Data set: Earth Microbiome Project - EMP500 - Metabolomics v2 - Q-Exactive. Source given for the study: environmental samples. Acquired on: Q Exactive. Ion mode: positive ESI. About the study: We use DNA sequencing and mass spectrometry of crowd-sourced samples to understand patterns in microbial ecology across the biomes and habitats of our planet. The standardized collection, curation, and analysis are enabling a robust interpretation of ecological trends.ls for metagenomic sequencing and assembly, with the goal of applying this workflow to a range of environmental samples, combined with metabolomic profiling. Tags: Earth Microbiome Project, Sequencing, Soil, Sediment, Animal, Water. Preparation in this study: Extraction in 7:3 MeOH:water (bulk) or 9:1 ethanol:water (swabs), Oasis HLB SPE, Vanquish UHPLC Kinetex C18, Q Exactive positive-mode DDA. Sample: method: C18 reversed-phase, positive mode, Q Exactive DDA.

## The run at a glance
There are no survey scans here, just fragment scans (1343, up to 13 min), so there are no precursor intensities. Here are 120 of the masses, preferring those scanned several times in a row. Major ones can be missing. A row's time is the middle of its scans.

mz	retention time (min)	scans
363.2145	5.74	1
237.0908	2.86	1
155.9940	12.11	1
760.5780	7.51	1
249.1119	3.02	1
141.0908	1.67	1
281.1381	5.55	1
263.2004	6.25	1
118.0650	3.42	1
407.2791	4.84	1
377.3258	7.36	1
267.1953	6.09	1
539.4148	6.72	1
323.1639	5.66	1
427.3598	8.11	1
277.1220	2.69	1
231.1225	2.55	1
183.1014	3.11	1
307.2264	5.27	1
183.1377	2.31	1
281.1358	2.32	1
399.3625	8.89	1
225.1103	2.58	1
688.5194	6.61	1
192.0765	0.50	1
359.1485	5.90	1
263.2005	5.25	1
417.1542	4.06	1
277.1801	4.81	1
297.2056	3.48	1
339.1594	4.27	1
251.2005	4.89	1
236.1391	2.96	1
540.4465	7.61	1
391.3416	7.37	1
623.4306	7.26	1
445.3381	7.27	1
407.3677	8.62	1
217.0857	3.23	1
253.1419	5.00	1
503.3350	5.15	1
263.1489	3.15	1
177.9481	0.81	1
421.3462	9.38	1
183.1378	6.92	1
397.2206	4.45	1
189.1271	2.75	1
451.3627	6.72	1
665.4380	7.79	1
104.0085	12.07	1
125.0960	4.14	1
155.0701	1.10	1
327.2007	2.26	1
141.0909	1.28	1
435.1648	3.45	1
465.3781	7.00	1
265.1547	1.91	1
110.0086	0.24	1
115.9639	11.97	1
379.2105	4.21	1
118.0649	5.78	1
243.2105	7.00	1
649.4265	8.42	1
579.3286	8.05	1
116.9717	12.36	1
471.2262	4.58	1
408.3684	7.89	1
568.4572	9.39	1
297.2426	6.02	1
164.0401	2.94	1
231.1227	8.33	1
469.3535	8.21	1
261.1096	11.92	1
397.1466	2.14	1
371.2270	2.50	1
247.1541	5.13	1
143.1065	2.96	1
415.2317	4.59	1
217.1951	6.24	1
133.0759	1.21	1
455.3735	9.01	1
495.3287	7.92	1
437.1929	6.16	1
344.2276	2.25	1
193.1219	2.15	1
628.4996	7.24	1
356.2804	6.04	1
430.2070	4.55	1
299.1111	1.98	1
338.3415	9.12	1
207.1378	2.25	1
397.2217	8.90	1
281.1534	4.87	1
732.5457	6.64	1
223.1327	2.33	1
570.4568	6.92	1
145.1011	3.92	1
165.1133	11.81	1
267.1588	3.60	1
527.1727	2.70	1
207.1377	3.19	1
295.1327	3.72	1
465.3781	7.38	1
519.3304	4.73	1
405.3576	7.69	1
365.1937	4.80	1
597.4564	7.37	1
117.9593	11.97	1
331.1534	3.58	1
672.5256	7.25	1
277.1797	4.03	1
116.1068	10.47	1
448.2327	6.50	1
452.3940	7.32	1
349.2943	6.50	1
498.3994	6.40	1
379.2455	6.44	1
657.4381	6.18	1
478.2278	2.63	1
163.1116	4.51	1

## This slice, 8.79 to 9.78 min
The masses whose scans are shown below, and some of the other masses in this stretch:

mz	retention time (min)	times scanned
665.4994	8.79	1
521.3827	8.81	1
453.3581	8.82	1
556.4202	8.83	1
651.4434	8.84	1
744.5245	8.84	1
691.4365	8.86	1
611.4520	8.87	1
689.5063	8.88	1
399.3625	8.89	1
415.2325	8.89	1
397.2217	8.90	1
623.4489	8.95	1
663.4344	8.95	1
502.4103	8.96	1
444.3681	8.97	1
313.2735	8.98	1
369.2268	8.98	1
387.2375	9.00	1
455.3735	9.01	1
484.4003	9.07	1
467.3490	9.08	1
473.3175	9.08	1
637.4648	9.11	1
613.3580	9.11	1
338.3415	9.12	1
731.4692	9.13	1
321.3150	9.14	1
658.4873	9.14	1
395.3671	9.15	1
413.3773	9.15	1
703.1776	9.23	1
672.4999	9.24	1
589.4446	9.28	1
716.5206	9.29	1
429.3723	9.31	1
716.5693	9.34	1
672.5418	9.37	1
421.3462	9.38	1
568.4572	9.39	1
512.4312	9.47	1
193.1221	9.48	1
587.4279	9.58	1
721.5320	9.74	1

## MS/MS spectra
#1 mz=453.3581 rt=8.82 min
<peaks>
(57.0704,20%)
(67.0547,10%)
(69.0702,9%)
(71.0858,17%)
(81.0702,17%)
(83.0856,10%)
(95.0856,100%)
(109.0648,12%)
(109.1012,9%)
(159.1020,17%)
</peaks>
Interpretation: Tentative composition C27H49O5+.
Peaks: m/z 57.0704 C4H9+; m/z 67.0547 C5H7+; m/z 69.0702 C5H9+; m/z 71.0858 C5H11+; m/z 81.0702 C6H9+; m/z 83.0856 C6H11+; m/z 95.0856 C7H11+; m/z 109.0648 C7H9O+; m/z 109.1012 C8H13+; m/z 159.1020 C8H15O3+

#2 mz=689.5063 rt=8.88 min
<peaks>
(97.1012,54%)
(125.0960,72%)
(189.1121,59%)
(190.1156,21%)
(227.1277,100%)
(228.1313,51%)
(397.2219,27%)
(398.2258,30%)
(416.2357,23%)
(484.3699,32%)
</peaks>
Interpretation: Fragments with one fitting formula: 125.0960 C8H13O+, 97.1012 C7H13+.

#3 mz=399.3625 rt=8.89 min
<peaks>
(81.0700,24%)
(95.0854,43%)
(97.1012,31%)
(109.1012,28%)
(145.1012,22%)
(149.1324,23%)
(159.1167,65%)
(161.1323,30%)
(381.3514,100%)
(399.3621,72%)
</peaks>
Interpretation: Ion formula C28H47O+; adduct and structure open.
Peaks: m/z 81.0700 C6H9+; m/z 95.0854 C7H11+; m/z 97.1012 C7H13+; m/z 109.1012 C8H13+; m/z 145.1012 C11H13+; m/z 149.1324 C11H17+; m/z 159.1167 C12H15+; m/z 161.1323 C12H17+; m/z 381.3514 C28H45+ (H2O lost); m/z 399.3621 precursor
Structure candidates, most likely first: ergosta-5,7-dien-3betabeta-ol, CC(C)C(C)CCC(C)C1CCC2C3=CC=C4CC(O)CCC4(C)C3CCC21C as [M+H]+ 0.12; CC(C)C(C)CCC(C)C1CCC2C3C(O)C(O)C4CC(O)CCC4(C)C3CCC12C as [M+H-2H2O]+ (in silico) 0.04; 5beta,6beta-epoxy-campestan-3beta-ol, CC(C)C(C)CCC(C)C1CCC2C3CC4OC45CC(O)CCC5(C)C3CCC12C as [M+H-H2O]+ 0.04; other 0.80

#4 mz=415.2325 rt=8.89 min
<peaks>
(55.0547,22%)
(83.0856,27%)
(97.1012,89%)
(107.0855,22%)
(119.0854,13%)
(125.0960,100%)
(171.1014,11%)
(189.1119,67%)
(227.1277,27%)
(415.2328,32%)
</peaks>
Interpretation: Ion formula C21H35O8+; adduct and structure open.
Peaks: m/z 55.0547 C4H7+; m/z 83.0856 C6H11+; m/z 97.1012 C7H13+; m/z 107.0855 C8H11+; m/z 119.0854 C9H11+; m/z 125.0960 C8H13O+; m/z 171.1014 C9H15O3+; m/z 189.1119 C9H17O4+; m/z 227.1277 C12H19O4+ (C9H16O4 lost); m/z 415.2328 precursor

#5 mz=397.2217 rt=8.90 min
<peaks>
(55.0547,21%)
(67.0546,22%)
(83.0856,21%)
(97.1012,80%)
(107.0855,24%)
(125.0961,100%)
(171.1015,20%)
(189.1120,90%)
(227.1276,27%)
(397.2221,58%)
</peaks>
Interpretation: Ion formula C21H33O7+; adduct and structure open. Another ion of the same compound would help confirm this.
Peaks: m/z 55.0547 C4H7+; m/z 67.0546 C5H7+; m/z 83.0856 C6H11+; m/z 97.1012 C7H13+; m/z 107.0855 C8H11+; m/z 125.0961 C8H13O+; m/z 171.1015 C9H15O3+; m/z 189.1120 C9H17O4+; m/z 227.1276 C12H19O4+ (C9H14O3 lost); m/z 397.2221 precursor

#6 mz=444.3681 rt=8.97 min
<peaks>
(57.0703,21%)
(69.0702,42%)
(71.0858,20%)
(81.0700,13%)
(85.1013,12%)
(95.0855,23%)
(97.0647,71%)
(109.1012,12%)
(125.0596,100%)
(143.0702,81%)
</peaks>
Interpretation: Ion formula C25H50NO5+; adduct and structure open. Likely class: Fatty Acyls.
Peaks: m/z 57.0703 C4H9+; m/z 69.0702 C5H9+; m/z 71.0858 C5H11+; m/z 81.0700 C6H9+; m/z 85.1013 C6H13+; m/z 95.0855 C7H11+; m/z 97.0647 C6H9O+; m/z 109.1012 C8H13+; m/z 125.0596 C7H9O2+; m/z 143.0702 C7H11O3+

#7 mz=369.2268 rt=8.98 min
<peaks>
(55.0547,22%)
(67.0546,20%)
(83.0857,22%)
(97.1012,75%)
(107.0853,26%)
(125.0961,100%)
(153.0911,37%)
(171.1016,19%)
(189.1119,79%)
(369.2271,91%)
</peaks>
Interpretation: Ion formula C20H33O6+; adduct and structure open.
Peaks: m/z 55.0547 C4H7+; m/z 67.0546 C5H7+; m/z 83.0857 C6H11+; m/z 97.1012 C7H13+; m/z 107.0853 C8H11+; m/z 125.0961 C8H13O+; m/z 153.0911 C9H13O2+; m/z 171.1016 C9H15O3+ (C11H18O3 lost); m/z 189.1119 C9H17O4+ (C11H16O2 lost); m/z 369.2271 precursor

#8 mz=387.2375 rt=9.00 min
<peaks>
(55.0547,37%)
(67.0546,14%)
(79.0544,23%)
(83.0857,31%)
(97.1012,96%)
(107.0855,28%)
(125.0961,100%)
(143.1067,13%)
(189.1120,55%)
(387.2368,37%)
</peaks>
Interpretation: Ion formula C20H35O7+; adduct and structure open.
Peaks: m/z 55.0547 C4H7+; m/z 67.0546 C5H7+; m/z 79.0544 C6H7+; m/z 83.0857 C6H11+; m/z 97.1012 C7H13+; m/z 107.0855 C8H11+; m/z 125.0961 C8H13O+; m/z 143.1067 C8H15O2+; m/z 189.1120 C9H17O4+ (C11H18O3 lost); m/z 387.2368 precursor

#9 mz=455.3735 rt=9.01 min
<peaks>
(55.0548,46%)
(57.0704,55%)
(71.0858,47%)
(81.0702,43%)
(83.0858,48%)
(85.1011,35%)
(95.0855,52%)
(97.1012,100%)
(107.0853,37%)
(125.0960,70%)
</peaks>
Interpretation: Tentative composition C27H51O5+.
Peaks: m/z 55.0548 C4H7+; m/z 57.0704 C4H9+; m/z 71.0858 C5H11+; m/z 81.0702 C6H9+; m/z 83.0858 C6H11+; m/z 85.1011 C6H13+; m/z 95.0855 C7H11+; m/z 97.1012 C7H13+; m/z 107.0853 C8H11+; m/z 125.0960 C8H13O+

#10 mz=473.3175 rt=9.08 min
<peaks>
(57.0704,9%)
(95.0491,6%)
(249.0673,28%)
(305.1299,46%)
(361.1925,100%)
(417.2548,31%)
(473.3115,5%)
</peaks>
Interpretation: C29H46O3P+; most likely C29H45O3P as [M+H]+. No structure assigned. Likely class: Benzene and substituted derivatives.
Peaks: m/z 57.0704 C4H9+; m/z 249.0673 C13H14O3P+; m/z 305.1299 C17H22O3P+ (C12H24 lost); m/z 361.1925 C21H30O3P+ (C8H16 lost); m/z 417.2548 C25H38O3P+ (C4H8 lost)
Structure candidates for C29H45O3P [M+H]+, most likely first: CC(C)(C)c1ccc(OP(C)(=O)Oc2ccc(C(C)(C)C)cc2C(C)(C)C)c(C(C)(C)C)c1 0.25; bis(2,4-ditert-butylphenyl) methyl phosphite, COP(Oc1ccc(C(C)(C)C)cc1C(C)(C)C)Oc1ccc(C(C)(C)C)cc1C(C)(C)C 0.14; Cc1cc(C(C)(C)C)c(OP(O)Oc2ccc(C(C)(C)C)cc2C(C)(C)C)c(C(C)(C)C)c1 0.11; other 0.50

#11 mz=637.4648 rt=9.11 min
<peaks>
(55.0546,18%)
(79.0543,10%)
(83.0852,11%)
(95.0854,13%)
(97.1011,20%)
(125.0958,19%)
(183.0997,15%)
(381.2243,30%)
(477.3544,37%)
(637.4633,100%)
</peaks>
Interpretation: Tentative composition C35H66NaO8+.
Peaks: m/z 55.0546 C4H7+; m/z 79.0543 C6H7+; m/z 83.0852 C6H11+; m/z 95.0854 C7H11+; m/z 97.1011 C7H13+; m/z 125.0958 C8H13O+; m/z 183.0997 C8H16NaO3+; m/z 381.2243 C19H34NaO6+; m/z 477.3544 C27H50NaO5+ (C8H16O3 lost); m/z 637.4633 precursor

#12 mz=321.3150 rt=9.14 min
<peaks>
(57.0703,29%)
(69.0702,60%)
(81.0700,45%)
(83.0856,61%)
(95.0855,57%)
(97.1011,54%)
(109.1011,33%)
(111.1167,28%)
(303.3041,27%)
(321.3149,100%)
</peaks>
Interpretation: Ion formula C22H41O+; adduct and structure open.
Peaks: m/z 57.0703 C4H9+; m/z 69.0702 C5H9+; m/z 81.0700 C6H9+; m/z 83.0856 C6H11+; m/z 95.0855 C7H11+; m/z 97.1011 C7H13+; m/z 109.1011 C8H13+; m/z 111.1167 C8H15+; m/z 303.3041 C22H39+ (H2O lost); m/z 321.3149 precursor

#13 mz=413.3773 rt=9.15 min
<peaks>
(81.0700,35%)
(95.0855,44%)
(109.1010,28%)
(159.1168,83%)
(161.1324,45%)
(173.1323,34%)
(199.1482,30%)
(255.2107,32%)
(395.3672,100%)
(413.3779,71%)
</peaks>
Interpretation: Ion formula C29H49O+; adduct and structure open.
Peaks: m/z 81.0700 C6H9+; m/z 95.0855 C7H11+; m/z 109.1010 C8H13+; m/z 159.1168 C12H15+; m/z 161.1324 C12H17+; m/z 173.1323 C13H17+; m/z 199.1482 C15H19+; m/z 255.2107 C19H27+ (C10H22O lost); m/z 395.3672 C29H47+ (H2O lost); m/z 413.3779 precursor

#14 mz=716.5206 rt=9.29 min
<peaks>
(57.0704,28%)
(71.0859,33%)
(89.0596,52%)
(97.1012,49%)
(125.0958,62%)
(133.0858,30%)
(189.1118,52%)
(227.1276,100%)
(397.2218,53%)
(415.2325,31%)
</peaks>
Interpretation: Fragments with one fitting formula: 133.0858 C6H13O3+, 125.0958 C8H13O+, 97.1012 C7H13+, 89.0596 C4H9O2+, 71.0859 C5H11+. Candidate ion formulas, none certain: C39H75NO8P+, score 0.46.

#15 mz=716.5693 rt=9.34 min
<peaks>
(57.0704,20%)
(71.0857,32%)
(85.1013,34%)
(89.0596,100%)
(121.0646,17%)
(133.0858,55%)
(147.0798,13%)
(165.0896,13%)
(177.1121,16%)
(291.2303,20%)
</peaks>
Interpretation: [M+NH4]+ of C40H74O9; a weak lead is CCCCCCCCCCCCCCCCCCc1ccc(OCCOCCOCCOCCOCCOCCOCCOCCO)cc1 or something close to it. Likely class: Phenol ethers.
Peaks: m/z 57.0704 C4H9+; m/z 71.0857 C5H11+; m/z 85.1013 C6H13+; m/z 121.0646 C8H9O+; m/z 147.0798 C10H11O+
Structure candidates for C40H74O9 [M+NH4]+, most likely first: CCCCCCCCCCCCCCCCCCc1ccc(OCCOCCOCCOCCOCCOCCOCCOCCO)cc1 0.11; other 0.89

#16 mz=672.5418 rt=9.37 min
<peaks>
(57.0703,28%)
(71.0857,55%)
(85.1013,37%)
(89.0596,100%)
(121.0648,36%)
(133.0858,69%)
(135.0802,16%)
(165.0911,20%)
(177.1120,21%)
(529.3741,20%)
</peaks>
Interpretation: [M+NH4]+ of C38H70O8; a weak lead is CCCCCCCCCCCCCCCCCCc1ccc(OCCOCCOCCOCCOCCOCCOCCO)cc1 or something close to it.
Peaks: m/z 57.0703 C4H9+; m/z 71.0857 C5H11+; m/z 85.1013 C6H13+; m/z 121.0648 C8H9O+; m/z 135.0802 C9H11O+; m/z 165.0911 C10H13O2+; m/z 529.3741 C29H53O8+ (C9H21N lost)
Structure candidates for C38H70O8 [M+NH4]+, most likely first: CCCCCCCCCCCCCCCCCCc1ccc(OCCOCCOCCOCCOCCOCCOCCO)cc1 0.26; CCCCCCCCCOCCOCCOCCOCCOCCOCCOCCOc1ccc(CCCCCCCCC)cc1 (in silico) 0.05; other 0.69

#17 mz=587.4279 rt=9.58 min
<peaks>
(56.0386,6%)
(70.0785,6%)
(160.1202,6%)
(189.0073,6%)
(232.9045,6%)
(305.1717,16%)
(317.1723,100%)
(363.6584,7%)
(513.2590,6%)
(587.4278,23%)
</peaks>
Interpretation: Tentative composition C34H60NaO6+.
Peaks: m/z 305.1717 C16H26NaO4+; m/z 317.1723 C17H26NaO4+; m/z 587.4278 precursor

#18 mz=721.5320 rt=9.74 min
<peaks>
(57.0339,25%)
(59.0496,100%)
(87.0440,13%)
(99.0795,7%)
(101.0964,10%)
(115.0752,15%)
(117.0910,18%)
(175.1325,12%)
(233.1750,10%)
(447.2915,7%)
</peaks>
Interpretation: Fragments with one fitting formula: 117.0910 C6H13O2+, 115.0752 C6H11O2+, 101.0964 C6H13O+, 87.0440 C4H7O2+, 59.0496 C3H7O+, 57.0339 C3H5O+.

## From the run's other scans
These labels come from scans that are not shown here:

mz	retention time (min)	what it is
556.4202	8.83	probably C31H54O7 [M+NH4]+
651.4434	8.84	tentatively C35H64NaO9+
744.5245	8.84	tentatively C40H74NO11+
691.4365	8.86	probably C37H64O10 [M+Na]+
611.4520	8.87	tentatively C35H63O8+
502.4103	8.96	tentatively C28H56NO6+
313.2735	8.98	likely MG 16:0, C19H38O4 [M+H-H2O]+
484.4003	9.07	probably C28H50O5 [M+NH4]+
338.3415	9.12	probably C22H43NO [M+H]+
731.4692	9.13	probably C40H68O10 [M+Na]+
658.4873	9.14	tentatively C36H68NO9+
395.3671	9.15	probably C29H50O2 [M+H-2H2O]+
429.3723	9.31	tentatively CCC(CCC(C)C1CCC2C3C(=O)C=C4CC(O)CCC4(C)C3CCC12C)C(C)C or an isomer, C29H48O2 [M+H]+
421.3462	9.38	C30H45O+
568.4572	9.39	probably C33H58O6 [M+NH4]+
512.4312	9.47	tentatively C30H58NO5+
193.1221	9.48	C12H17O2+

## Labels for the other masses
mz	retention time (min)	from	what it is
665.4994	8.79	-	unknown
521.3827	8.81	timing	probably [M+H-H2O]+ of the molecule that gives 556.4202 (C31H54O7)
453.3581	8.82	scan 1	tentatively C27H49O5+
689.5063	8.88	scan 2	unknown
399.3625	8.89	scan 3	C28H47O+
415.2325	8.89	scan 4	C21H35O8+
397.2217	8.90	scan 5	probably C21H33O7+
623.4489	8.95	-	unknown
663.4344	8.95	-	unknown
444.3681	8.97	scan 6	C25H50NO5+
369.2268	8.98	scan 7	C20H33O6+
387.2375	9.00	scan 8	C20H35O7+
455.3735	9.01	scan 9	tentatively C27H51O5+
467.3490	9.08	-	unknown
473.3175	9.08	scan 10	probably C29H45O3P [M+H]+
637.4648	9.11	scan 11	tentatively C35H66NaO8+
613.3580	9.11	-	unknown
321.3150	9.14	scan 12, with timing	probably [M+H-NH3]+ of the molecule that gives 338.3415 (C22H43NO)
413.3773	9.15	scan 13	C29H49O+
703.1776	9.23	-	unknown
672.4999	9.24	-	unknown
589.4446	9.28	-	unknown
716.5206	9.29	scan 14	unknown
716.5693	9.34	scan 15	tentatively CCCCCCCCCCCCCCCCCCc1ccc(OCCOCCOCCOCCOCCOCCOCCOCCO)cc1 or an isomer, C40H74O9 [M+NH4]+, usually a lab contaminant
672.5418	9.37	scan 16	tentatively CCCCCCCCCCCCCCCCCCc1ccc(OCCOCCOCCOCCOCCOCCOCCO)cc1 or an isomer, C38H70O8 [M+NH4]+, usually a lab contaminant
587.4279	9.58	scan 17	tentatively C34H60NaO6+
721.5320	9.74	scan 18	unknown

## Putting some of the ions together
- At 8.83 min, 2 masses probably come from one molecule, C31H54O7: 556.4202 [M+NH4]+ and 521.3827 [M+H-H2O]+.
- At 9.12 min, 2 masses probably come from one molecule, C22H43NO: 338.3415 [M+H]+ and 321.3150 [M+H-NH3]+.